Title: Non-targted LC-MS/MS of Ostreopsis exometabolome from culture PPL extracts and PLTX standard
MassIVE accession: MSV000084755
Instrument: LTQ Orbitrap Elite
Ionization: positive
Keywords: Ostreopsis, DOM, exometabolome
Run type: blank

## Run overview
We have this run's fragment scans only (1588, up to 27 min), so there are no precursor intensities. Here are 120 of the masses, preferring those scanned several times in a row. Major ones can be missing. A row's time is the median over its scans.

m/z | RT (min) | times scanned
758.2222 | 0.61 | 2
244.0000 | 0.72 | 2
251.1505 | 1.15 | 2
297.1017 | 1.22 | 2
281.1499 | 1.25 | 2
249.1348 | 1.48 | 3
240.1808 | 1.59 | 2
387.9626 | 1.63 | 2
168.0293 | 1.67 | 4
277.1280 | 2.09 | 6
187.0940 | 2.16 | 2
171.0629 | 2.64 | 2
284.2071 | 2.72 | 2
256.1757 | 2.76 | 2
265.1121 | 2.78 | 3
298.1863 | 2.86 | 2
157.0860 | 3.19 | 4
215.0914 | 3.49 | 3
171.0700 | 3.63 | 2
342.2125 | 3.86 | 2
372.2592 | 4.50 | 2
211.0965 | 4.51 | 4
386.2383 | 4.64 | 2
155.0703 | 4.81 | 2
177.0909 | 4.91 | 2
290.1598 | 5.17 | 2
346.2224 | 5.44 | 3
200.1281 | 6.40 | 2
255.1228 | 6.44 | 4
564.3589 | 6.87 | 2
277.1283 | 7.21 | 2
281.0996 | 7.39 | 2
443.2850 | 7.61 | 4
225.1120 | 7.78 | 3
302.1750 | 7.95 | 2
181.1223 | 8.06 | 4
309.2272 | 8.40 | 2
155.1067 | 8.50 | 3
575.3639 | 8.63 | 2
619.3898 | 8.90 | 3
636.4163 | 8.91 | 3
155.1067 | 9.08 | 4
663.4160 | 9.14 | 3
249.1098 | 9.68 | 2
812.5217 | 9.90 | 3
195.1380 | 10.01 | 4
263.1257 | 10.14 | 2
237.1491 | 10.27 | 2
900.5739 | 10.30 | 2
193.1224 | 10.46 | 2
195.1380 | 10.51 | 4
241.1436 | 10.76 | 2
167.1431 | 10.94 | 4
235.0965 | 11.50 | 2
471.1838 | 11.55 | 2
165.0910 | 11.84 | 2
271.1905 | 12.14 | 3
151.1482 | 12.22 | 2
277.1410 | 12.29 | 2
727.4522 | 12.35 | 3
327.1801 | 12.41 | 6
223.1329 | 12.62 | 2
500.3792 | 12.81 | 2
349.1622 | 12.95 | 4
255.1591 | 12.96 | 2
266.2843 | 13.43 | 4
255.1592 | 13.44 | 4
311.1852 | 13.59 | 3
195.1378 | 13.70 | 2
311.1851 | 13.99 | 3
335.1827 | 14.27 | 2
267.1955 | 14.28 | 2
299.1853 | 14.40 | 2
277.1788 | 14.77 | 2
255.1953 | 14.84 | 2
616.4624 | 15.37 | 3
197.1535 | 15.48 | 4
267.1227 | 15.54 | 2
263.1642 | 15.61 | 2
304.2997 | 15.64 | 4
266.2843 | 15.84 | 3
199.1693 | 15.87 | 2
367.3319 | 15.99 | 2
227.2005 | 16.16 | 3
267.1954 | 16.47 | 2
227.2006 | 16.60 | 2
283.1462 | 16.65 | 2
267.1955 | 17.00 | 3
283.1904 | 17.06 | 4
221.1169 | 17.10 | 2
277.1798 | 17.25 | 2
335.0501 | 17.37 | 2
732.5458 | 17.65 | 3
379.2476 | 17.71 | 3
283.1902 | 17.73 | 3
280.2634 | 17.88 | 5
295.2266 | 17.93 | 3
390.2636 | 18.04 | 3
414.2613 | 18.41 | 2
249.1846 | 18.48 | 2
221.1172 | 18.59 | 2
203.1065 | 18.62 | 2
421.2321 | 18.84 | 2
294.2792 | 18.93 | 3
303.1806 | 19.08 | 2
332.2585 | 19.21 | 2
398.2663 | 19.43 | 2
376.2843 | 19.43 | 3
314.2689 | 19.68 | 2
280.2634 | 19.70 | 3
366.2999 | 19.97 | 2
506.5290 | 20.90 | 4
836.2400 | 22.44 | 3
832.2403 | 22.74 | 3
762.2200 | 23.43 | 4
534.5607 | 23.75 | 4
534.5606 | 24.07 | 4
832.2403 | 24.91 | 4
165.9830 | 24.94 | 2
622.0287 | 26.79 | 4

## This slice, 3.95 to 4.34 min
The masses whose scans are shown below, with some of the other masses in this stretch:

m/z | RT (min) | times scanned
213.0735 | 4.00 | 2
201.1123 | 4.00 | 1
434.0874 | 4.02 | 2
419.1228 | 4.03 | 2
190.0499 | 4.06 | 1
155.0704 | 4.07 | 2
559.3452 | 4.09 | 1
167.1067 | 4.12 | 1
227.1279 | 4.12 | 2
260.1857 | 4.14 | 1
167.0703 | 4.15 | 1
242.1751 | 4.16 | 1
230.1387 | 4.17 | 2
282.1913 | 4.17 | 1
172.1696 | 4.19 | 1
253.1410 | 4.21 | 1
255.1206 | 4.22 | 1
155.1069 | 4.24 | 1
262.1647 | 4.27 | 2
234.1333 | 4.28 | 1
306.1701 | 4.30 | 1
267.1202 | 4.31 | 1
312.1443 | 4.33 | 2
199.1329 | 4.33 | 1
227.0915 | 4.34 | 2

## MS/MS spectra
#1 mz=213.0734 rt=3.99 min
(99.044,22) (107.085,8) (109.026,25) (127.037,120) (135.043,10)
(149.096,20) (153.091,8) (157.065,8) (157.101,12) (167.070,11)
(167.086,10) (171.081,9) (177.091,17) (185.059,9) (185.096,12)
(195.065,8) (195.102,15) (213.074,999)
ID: Ion formula probably C8H14NaO5+.
Fragment ions:
- 213.074 = C8H14NaO5+ precursor
- 135.043 = C8H7O2+
- 127.037 = C4H8NaO3+ loss of C4H6O2
- 109.026 = C4H6NaO2+
- 99.044 = C5H7O2+

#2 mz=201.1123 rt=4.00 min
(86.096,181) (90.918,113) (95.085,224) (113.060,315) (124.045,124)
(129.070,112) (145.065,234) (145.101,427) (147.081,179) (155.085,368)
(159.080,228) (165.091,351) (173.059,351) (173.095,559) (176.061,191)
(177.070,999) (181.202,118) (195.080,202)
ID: Neutral losses: 2 H2O to 165.091, 3 H2O to 147.081. Low-mass fragments fit 113.060 C6H9O2+, 95.085 C7H11+.

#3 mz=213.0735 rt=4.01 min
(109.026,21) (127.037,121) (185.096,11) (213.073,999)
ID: Ion formula probably C8H14NaO5+. A better scan would help confirm this.
Fragment ions:
- 213.073 = C8H14NaO5+ precursor
- 127.037 = C4H8NaO3+ loss of C4H6O2
- 109.026 = C4H6NaO2+

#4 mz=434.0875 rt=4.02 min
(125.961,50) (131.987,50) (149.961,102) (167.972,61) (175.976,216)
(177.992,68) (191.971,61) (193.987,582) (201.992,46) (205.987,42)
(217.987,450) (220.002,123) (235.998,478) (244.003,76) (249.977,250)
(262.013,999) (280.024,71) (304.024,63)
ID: Probably not a sample metabolite as such: iron adduct ion, FeC16H26O10+.

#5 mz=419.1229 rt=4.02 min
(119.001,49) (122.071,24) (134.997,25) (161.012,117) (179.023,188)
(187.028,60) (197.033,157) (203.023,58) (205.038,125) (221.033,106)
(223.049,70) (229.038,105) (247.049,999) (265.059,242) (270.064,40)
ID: Reads as metal adduct ion.

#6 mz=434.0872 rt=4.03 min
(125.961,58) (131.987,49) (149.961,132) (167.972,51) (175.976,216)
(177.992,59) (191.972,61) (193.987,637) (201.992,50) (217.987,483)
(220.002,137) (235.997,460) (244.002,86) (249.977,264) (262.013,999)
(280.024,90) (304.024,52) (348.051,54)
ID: Probably not a sample metabolite as such: iron adduct ion, FeC16H26O10+.

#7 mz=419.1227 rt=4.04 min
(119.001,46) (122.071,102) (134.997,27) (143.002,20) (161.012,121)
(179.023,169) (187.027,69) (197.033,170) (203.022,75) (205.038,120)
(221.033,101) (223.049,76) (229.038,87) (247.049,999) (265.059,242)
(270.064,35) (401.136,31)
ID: Reads as metal adduct ion.

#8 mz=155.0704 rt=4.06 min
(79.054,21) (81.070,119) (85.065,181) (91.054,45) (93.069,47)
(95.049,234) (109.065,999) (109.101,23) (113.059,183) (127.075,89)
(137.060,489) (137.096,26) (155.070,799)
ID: The ion is C8H11O3+.
Fragment ions:
- 155.070 = C8H11O3+ precursor
- 137.060 = C8H9O2+ loss of H2O
- 127.075 = C7H11O2+ loss of CO
- 113.059 = C6H9O2+ loss of C2H2O
- 109.065 = C7H9O+ loss of CH2O2
- 95.049 = C6H7O+ loss of C2H4O2
- 93.069 = C7H9+ loss of CH2O3
- 91.054 = C7H7+ loss of CH2O2 + H2O
- 85.065 = C5H9O+ loss of C3H2O2
- 81.070 = C6H9+ loss of C2H2O3

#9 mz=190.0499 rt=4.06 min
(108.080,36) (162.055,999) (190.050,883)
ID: Ion C10H8NO3+, likely [M+H]+ of C10H7NO3; structure open.
Chance of each structure for C10H7NO3 [M+H]+:
- Kynurenic acid, O=C(O)c1cc(=O)c2ccccc2[nH]1 (0.32)
- (8-hydroxyquinolin-2-yl) formate, O=COc1ccc2cccc(O)c2n1 (0.06)
- 8-hydroxy-2-methylquinoline-5,6-dione, Cc1ccc2c(n1)C(O)=CC(=O)C2=O (0.03)
- none of these (0.59)
Fragment ions:
- 190.050 = C10H8NO3+ precursor
- 162.055 = C9H8NO2+ loss of CO

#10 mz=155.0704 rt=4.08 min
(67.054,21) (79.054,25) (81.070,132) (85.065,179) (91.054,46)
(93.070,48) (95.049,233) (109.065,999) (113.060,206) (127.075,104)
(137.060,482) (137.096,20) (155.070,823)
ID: The ion is C8H11O3+.
Fragment ions:
- 155.070 = C8H11O3+ precursor
- 137.060 = C8H9O2+ loss of H2O
- 127.075 = C7H11O2+ loss of CO
- 113.060 = C6H9O2+ loss of C2H2O
- 109.065 = C7H9O+ loss of CH2O2
- 95.049 = C6H7O+ loss of C2H4O2
- 93.070 = C7H9+ loss of CH2O3
- 91.054 = C7H7+ loss of CH2O2 + H2O
- 85.065 = C5H9O+ loss of C3H2O2
- 81.070 = C6H9+ loss of C2H2O3

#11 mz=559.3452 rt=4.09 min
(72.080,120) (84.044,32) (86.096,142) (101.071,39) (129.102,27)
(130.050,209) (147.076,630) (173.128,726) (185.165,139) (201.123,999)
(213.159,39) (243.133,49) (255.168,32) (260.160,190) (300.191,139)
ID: Ion formula probably C25H47N6O8+.
Chance of each structure for C25H46N6O8 [M+H]+:
- CCC(C)C(NC(=O)C(N)CO)C(=O)NC(C)C(=O)NC(C(=O)NC(C)C(=O)NC(C(=O)O)C(C)C)C(C)C (0.08)
- CCC(C)C(N)C(=O)NC(C(=O)NC(CO)C(=O)NC(C(=O)NC(CCC(N)=O)C(=O)O)C(C)CC)C(C)C (in silico) (0.04)
- CCC(C)C(N)C(=O)NC(C(=O)NC(C(=O)NC(C(=O)NC(CCC(N)=O)C(=O)O)C(C)O)C(C)C)C(C)C (in silico) (0.04)
- none of these (0.84)
Fragment ions:
- 300.191 = C14H26N3O4+
- 260.160 = C11H22N3O4+
- 243.133 = C11H19N2O4+
- 201.123 = C9H17N2O3+
- 185.165 = C10H21N2O+
- 173.128 = C8H17N2O2+
- 147.076 = C5H11N2O3+
- 130.050 = C5H8NO3+
- 86.096 = C5H12N+
- 72.080 = C4H10N+

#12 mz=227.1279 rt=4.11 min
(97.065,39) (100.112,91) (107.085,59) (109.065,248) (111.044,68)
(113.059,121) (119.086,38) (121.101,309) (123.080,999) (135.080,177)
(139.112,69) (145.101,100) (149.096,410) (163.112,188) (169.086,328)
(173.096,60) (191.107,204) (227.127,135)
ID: The ion is C12H19O4+.
Fragment ions:
- 227.127 = C12H19O4+ precursor
- 191.107 = C12H15O2+ loss of 2 H2O
- 173.096 = C12H13O+ loss of 3 H2O
- 169.086 = C9H13O3+ loss of C3H6O
- 163.112 = C11H15O+ loss of CH2O2 + H2O
- 149.096 = C10H13O+ loss of C2H6O3
- 145.101 = C11H13+
- 139.112 = C9H15O+ loss of C3H4O3
- 135.080 = C9H11O+ loss of C3H8O3
- 123.080 = C8H11O+
- 121.101 = C9H13+
- 113.059 = C6H9O2+
- 111.044 = C6H7O2+
- 109.065 = C7H9O+
- 107.085 = C8H11+

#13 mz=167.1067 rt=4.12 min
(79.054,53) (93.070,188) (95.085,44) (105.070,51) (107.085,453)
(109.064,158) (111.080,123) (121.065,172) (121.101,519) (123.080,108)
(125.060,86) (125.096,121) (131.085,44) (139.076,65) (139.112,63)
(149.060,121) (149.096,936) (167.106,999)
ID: The ion is C10H15O2+.
Fragment ions:
- 167.106 = C10H15O2+ precursor
- 149.096 = C10H13O+ loss of H2O
- 139.112 = C9H15O+ loss of CO
- 139.076 = C8H11O2+ loss of C2H4
- 131.085 = C10H11+ loss of 2 H2O
- 125.096 = C8H13O+ loss of C2H2O
- 125.060 = C7H9O2+ loss of C3H6
- 123.080 = C8H11O+ loss of C2H4O
- 121.101 = C9H13+ loss of CH2O2
- 121.065 = C8H9O+ loss of C2H6O
- 111.080 = C7H11O+ loss of C3H4O
- 109.064 = C7H9O+ loss of C3H6O
- 107.085 = C8H11+ loss of C2H4O2
- 105.070 = C8H9+ loss of C2H6O2
- 95.085 = C7H11+ loss of C3H4O2
- 93.070 = C7H9+ loss of C3H6O2
- 79.054 = C6H7+ loss of C4H8O2

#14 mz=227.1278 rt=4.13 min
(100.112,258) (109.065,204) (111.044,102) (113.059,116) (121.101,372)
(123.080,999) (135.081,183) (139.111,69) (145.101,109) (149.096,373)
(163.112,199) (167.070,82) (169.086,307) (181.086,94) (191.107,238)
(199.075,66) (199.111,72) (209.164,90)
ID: Ion C12H19O4+, likely [M+H]+ of C12H18O4; structure open.
Fragment ions:
- 191.107 = C12H15O2+ loss of 2 H2O
- 181.086 = C10H13O3+ loss of C2H6O
- 169.086 = C9H13O3+ loss of C3H6O
- 167.070 = C9H11O3+ loss of C3H8O
- 163.112 = C11H15O+ loss of CH2O2 + H2O
- 149.096 = C10H13O+ loss of C2H6O3
- 145.101 = C11H13+
- 139.111 = C9H15O+ loss of C3H4O3
- 135.081 = C9H11O+ loss of C3H8O3
- 123.080 = C8H11O+
- 121.101 = C9H13+
- 113.059 = C6H9O2+
- 111.044 = C6H7O2+
- 109.065 = C7H9O+

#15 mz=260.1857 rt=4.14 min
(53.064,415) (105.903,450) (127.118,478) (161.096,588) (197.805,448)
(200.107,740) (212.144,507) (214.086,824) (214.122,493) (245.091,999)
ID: Ion formula probably C13H26NO4+. Another ion of the same compound would help confirm this.

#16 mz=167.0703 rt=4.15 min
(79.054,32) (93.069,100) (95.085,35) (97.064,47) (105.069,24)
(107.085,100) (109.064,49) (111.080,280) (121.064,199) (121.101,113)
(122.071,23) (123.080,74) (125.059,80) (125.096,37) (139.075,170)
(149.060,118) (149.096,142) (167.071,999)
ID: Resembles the [M+H-H2O]+ spectrum of 3,4-dihydroxyphenylglycol (OCC(O)c1ccc(O)c(O)c1, m/z 153.0546); the precursor differs by +CH2. Ion formula C9H11O3+. The formula is firmer than the structure.
Fragment ions:
- 167.071 = C9H11O3+ precursor
- 149.060 = C9H9O2+ loss of H2O
- 139.075 = C8H11O2+ loss of CO
- 125.059 = C7H9O2+ loss of C2H2O
- 121.064 = C8H9O+ loss of CH2O2
- 111.080 = C7H11O+ loss of C2O2
- 109.064 = C7H9O+ loss of C2H2O2
- 97.064 = C6H9O+ loss of C3H2O2
- 95.085 = C7H11+ loss of C2O3
- 93.069 = C7H9+ loss of C2H2O3
- 79.054 = C6H7+ loss of C3H4O3

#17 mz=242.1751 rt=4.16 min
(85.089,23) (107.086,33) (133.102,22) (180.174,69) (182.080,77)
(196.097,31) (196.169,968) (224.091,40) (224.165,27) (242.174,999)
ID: Ion C13H24NO3+, likely [M+H]+ of C13H23NO3; structure open.
Fragment ions:
- 242.174 = C13H24NO3+ precursor
- 196.169 = C12H22NO+ loss of CH2O2
- 180.174 = C12H22N+ loss of CH2O3

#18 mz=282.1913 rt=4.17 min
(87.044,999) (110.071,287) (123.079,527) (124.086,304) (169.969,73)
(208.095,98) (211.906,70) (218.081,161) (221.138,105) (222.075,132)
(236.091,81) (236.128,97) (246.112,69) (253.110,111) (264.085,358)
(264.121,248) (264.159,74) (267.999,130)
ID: Ion formula probably C12H28NO6+. This spectrum alone may not be enough to confirm it.

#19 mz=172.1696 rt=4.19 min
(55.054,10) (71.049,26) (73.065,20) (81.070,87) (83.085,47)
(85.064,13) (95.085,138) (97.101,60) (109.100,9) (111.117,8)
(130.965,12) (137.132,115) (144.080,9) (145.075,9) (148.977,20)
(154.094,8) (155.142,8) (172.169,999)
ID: The ion is C10H22NO+.
Fragment ions:
- 172.169 = C10H22NO+ precursor
- 155.142 = C10H19O+ loss of NH3
- 137.132 = C10H17+ loss of H2O + NH3
- 111.117 = C8H15+ loss of C2H7NO
- 109.100 = C8H13+
- 97.101 = C7H13+ loss of C3H9NO
- 95.085 = C7H11+
- 85.064 = C5H9O+ loss of C5H13N
- 83.085 = C6H11+ loss of C4H11NO
- 81.070 = C6H9+
- 73.065 = C4H9O+ loss of C6H13N
- 71.049 = C4H7O+
- 55.054 = C4H7+

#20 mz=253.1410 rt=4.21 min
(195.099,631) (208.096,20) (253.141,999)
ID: The ion is C12H22NaO4+.
Fragment ions:
- 253.141 = C12H22NaO4+ precursor
- 195.099 = C9H16NaO3+ loss of C3H6O

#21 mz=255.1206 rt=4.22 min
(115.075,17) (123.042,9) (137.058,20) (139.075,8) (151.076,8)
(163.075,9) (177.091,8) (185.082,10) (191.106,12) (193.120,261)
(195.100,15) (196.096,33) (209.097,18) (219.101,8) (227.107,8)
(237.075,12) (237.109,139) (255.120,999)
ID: Ion formula probably C11H20NaO5+.
Fragment ions:
- 255.120 = C11H20NaO5+ precursor
- 237.109 = C11H18NaO4+ loss of H2O
- 193.120 = C10H18NaO2+ loss of CH2O3
- 137.058 = C6H10NaO2+
- 115.075 = C6H11O2+

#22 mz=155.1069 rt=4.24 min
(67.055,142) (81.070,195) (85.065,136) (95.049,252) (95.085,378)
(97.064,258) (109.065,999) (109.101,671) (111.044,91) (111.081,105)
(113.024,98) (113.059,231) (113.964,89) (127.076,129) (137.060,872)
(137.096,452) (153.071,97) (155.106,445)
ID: The ion is C9H15O2+.
Fragment ions:
- 155.106 = C9H15O2+ precursor
- 137.096 = C9H13O+ loss of H2O
- 127.076 = C7H11O2+ loss of C2H4
- 113.059 = C6H9O2+ loss of C3H6
- 111.081 = C7H11O+ loss of C2H4O
- 111.044 = C6H7O2+ loss of C3H8
- 109.101 = C8H13+ loss of CH2O2
- 109.065 = C7H9O+ loss of C2H6O
- 97.064 = C6H9O+ loss of C3H6O
- 95.085 = C7H11+ loss of C2H4O2
- 95.049 = C6H7O+ loss of C3H8O
- 85.065 = C5H9O+ loss of C4H6O
- 81.070 = C6H9+ loss of C3H6O2
- 67.055 = C5H7+ loss of C4H8O2

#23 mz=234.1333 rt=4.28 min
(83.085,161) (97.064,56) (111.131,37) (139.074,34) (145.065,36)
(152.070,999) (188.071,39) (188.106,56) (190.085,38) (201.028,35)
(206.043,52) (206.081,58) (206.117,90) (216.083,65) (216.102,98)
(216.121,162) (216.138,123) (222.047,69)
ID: Ion formula probably C10H20NO5+.
Chance of each structure for C10H19NO5 [M+H]+:
- CCOC1CC(O)N2CC(O)C(O)C2C1O (0.11)
- COC(OC)C1(O)CC(C(C)C)OC(=O)N1 (0.07)
- none of these (0.82)
Fragment ions:
- 152.070 = C8H10NO2+
- 97.064 = C6H9O+
- 83.085 = C6H11+

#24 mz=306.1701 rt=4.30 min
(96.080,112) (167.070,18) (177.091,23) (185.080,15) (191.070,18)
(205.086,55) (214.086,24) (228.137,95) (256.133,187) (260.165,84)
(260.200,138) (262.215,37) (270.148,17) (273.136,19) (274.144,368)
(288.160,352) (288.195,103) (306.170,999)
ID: Ion C17H24NO4+, likely [M+H]+ of C17H23NO4; structure open.
Fragment ions:
- 306.170 = C17H24NO4+ precursor
- 288.160 = C17H22NO3+ loss of H2O
- 274.144 = C16H20NO3+ loss of CH4O
- 270.148 = C17H20NO2+ loss of 2 H2O
- 260.165 = C16H22NO2+ loss of CH2O2
- 256.133 = C16H18NO2+
- 228.137 = C15H18NO+ loss of C2H6O3
- 205.086 = C12H13O3+
- 191.070 = C11H11O3+
- 185.080 = C9H13O4+
- 177.091 = C11H13O2+
- 167.070 = C9H11O3+
- 96.080 = C6H10N+

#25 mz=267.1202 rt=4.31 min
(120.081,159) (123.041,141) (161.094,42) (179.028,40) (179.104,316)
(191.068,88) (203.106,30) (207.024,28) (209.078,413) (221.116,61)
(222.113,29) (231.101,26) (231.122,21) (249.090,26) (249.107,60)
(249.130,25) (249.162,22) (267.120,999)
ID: Low-mass fragments fit 120.081 C8H10N+. Commonly read as 120.081 (phenylalanine immonium), though other structures fit.

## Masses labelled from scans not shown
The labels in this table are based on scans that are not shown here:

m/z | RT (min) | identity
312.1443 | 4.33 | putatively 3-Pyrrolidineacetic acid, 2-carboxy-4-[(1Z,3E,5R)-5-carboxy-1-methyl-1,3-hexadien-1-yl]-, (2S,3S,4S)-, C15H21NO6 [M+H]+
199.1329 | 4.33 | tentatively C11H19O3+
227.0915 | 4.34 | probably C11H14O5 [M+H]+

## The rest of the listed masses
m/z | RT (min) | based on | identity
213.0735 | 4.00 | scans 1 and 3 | tentatively C8H14NaO5+
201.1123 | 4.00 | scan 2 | unknown
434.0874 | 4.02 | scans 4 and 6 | probably an iron adduct ion
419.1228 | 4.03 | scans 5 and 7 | probably a metal adduct ion
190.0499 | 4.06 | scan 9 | probably C10H7NO3 [M+H]+
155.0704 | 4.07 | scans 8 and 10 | C8H11O3+
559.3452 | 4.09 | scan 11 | tentatively C25H47N6O8+
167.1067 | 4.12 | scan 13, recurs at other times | C10H15O2+ (perhaps background, or a peak's tail)
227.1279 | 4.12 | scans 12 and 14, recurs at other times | probably C12H18O4 [M+H]+ (perhaps background, or a peak's tail)
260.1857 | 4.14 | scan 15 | tentatively C13H26NO4+
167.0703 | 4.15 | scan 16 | C9H11O3+
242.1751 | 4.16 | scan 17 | probably C13H23NO3 [M+H]+
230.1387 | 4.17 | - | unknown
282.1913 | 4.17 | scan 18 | tentatively C12H28NO6+
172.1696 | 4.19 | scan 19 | C10H22NO+
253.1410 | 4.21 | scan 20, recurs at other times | C12H22NaO4+ (perhaps background, or a peak's tail)
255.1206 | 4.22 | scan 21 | tentatively C11H20NaO5+
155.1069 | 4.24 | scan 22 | C9H15O2+
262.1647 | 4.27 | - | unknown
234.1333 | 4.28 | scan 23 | tentatively C10H20NO5+
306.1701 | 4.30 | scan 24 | probably C17H23NO4 [M+H]+
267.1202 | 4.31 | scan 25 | unknown